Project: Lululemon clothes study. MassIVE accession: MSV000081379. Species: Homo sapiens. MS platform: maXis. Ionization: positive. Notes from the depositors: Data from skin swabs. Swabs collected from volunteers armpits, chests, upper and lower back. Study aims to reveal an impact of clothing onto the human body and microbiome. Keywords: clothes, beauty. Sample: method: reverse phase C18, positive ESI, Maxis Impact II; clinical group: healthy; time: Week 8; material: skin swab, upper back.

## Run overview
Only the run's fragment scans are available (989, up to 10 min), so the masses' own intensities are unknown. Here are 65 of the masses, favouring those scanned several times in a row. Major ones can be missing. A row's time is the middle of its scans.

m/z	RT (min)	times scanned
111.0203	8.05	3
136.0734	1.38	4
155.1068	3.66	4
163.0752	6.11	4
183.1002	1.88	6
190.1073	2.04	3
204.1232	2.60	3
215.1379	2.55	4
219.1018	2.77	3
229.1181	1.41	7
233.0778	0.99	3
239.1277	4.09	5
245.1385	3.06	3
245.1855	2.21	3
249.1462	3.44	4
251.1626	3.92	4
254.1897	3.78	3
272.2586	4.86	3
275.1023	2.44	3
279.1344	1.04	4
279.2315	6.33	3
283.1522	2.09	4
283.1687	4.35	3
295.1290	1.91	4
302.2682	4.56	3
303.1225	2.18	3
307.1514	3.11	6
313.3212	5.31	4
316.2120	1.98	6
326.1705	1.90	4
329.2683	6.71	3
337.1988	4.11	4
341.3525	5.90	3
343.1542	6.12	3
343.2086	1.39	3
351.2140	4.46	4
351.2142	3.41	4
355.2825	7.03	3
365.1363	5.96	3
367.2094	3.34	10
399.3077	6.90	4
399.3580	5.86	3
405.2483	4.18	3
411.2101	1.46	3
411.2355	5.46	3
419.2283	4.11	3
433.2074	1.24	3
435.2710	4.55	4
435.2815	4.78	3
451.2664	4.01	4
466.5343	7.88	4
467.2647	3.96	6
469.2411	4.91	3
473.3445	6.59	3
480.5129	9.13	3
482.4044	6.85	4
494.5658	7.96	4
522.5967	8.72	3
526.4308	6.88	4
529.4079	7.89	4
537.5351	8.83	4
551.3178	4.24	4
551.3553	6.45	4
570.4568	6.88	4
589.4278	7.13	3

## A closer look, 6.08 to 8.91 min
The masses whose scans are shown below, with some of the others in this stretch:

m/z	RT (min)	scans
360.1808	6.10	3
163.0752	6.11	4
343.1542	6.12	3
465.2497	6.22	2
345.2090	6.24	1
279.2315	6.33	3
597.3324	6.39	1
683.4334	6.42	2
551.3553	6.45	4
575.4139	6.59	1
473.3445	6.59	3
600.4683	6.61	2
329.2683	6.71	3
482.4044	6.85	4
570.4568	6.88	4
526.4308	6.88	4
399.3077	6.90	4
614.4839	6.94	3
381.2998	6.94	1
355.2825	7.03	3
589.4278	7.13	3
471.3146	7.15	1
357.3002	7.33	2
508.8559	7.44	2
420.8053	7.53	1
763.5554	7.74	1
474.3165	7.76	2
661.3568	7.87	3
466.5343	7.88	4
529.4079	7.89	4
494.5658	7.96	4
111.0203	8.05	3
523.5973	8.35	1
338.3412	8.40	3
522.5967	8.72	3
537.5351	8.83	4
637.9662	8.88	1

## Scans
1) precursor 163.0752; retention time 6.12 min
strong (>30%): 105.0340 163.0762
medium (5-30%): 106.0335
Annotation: Ion formula C10H11O2+; adduct and structure open.
Ranked candidates: Allyl benzoate, C=CCOC(=O)c1ccccc1 as [M+H]+ 19%; Benzoylacetone, CC(=O)CC(=O)c1ccccc1 as [M+H]+ 11%; 3-hydroxypropyl benzoate, O=C(OCCCO)c1ccccc1 as [M+H-H2O]+ 6%; something else 64%
Fragment ions: 105.0340 C7H5O+; 163.0762 C10H11O2+ (precursor)

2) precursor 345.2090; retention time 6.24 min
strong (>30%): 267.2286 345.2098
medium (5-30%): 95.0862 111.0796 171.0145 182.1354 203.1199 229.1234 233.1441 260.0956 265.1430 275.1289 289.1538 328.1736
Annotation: Best ion formula, uncertain: C21H29O4+. This scan alone may not settle the call. Much of the strong signal is not assigned to this ion.

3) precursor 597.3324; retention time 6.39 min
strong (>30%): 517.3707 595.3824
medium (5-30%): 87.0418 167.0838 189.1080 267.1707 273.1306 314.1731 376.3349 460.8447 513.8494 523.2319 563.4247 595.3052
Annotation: Best ion formula, uncertain: C26H54NaO11S+. This scan alone may not settle the call.

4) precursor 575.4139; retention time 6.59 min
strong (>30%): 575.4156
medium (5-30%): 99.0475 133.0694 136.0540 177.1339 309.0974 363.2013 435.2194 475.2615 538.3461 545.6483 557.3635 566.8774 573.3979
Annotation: Best ion formula, uncertain: C29H60NaO9+. This ion alone may not settle the call.

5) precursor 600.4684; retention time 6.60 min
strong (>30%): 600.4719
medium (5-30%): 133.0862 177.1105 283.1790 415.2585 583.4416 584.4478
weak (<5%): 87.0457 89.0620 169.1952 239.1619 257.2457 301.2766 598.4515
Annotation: Ion formula C30H66NO10+; adduct and structure open. Likely class: Organooxygen compounds.
Fragment ions: 87.0457 C4H7O2+; 133.0862 C6H13O3+; 169.1952 C12H25+; 177.1105 C8H17O4+; 239.1619 C14H23O3+; 257.2457 C16H33O2+; 415.2585 C18H39O10+; 583.4416 C30H63O10+; 600.4719 C30H66NO10+ (precursor)

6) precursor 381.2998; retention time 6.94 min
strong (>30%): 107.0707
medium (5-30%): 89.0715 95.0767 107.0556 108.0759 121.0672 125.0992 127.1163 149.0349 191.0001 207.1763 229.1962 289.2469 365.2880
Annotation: Best ion formula, uncertain: C23H41O4+. This scan alone may not settle the call. Much of the strong signal is not assigned to this ion.

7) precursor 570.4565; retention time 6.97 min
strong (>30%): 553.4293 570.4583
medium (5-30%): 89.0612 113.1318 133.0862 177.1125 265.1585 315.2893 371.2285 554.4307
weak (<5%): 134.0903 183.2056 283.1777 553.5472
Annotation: Ion formula C29H64NO9+; adduct and structure open. Likely class: Organooxygen compounds.
Fragment ions: 89.0612 C4H9O2+; 113.1318 C8H17+; 133.0862 C6H13O3+; 177.1125 C8H17O4+; 371.2285 C16H35O9+; 553.4293 C29H61O9+; 570.4583 C29H64NO9+ (precursor)

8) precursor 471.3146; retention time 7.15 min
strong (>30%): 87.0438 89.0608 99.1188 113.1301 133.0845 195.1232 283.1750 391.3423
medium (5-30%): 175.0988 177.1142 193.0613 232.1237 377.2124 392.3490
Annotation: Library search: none. No confident formula. Small ions: 99.1188 C7H15+, 89.0608 C4H9O2+, 87.0438 C4H7O2+.

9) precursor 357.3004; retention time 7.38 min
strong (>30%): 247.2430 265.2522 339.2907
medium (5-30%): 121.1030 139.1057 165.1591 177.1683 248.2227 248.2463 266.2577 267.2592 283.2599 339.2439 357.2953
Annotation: C21H41O4+; most likely C21H40O4 as [M+H]+. No structure assigned. Likely class: Glycerolipids.
Fragment ions: 121.1030 C9H13+; 247.2430 C18H31+; 265.2522 C18H33O+; 283.2599 C18H35O2+; 339.2907 C21H39O3+

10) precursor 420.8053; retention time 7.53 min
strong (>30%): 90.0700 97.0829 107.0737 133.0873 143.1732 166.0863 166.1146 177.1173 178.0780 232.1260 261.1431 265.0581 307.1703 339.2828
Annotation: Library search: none. No confident formula.

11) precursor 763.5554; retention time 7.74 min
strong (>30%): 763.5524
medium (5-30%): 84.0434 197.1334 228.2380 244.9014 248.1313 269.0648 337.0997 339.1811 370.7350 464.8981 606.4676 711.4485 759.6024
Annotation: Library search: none. No confident formula.

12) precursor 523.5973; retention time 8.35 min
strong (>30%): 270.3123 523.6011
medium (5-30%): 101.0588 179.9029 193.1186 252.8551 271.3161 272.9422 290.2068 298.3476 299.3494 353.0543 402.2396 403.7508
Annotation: Best ion formula, uncertain: C36H76N+. The selected precursor is its M+1 isotope peak.

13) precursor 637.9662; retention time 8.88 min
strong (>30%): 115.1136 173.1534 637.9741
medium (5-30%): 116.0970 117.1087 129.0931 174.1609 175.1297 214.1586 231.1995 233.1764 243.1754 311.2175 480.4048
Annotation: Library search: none. No confident formula. Small ions: 174.1609 C8H20N3O+, 115.1136 C7H15O+.

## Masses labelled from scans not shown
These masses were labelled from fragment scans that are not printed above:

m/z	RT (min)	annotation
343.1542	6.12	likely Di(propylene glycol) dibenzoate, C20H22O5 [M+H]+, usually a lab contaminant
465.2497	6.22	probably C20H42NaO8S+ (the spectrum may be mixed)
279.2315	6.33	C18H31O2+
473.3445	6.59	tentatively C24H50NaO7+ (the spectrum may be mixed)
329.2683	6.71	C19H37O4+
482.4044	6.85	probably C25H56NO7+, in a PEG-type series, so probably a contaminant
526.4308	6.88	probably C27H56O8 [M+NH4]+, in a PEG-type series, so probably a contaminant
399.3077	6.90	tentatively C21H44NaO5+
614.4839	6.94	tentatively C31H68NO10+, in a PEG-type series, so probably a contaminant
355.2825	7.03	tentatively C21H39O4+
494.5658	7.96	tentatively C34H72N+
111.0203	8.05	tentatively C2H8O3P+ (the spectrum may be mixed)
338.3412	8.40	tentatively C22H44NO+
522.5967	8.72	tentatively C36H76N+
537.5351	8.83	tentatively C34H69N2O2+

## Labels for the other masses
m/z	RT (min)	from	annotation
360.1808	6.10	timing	probably [M+NH4]+ of the molecule that gives 343.1542 (likely Di(propylene glycol) dibenzoate), usually a lab contaminant
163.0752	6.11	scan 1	C10H11O2+
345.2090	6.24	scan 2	tentatively C21H29O4+ (the spectrum may be mixed)
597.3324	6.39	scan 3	tentatively C26H54NaO11S+
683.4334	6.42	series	likely an ethoxylated polymer, one of a series with steps of C2H4O
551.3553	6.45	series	likely an ethoxylated polymer, one of a series with steps of C2H4O
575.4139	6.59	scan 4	tentatively C29H60NaO9+, in a PEG-type series, so probably a contaminant
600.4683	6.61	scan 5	C30H66NO10+, in a PEG-type series, so probably a contaminant
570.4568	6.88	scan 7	C29H64NO9+, in a PEG-type series, so probably a contaminant
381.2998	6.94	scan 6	tentatively C23H41O4+ (the spectrum may be mixed)
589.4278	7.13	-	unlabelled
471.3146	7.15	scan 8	unlabelled
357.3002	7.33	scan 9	probably C21H40O4 [M+H]+
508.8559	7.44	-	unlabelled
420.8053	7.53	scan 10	unlabelled
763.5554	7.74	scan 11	unlabelled
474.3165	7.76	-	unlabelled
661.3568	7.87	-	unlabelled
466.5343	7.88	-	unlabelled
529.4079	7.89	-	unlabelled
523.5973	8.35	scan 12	perhaps an isotope peak of C36H76N+
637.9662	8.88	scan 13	unlabelled

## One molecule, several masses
- At 6.12 min, 2 masses probably come from one molecule, likely Di(propylene glycol) dibenzoate (C20H22O5), usually a lab contaminant: 343.1542 [M+H]+ and 360.1808 [M+NH4]+.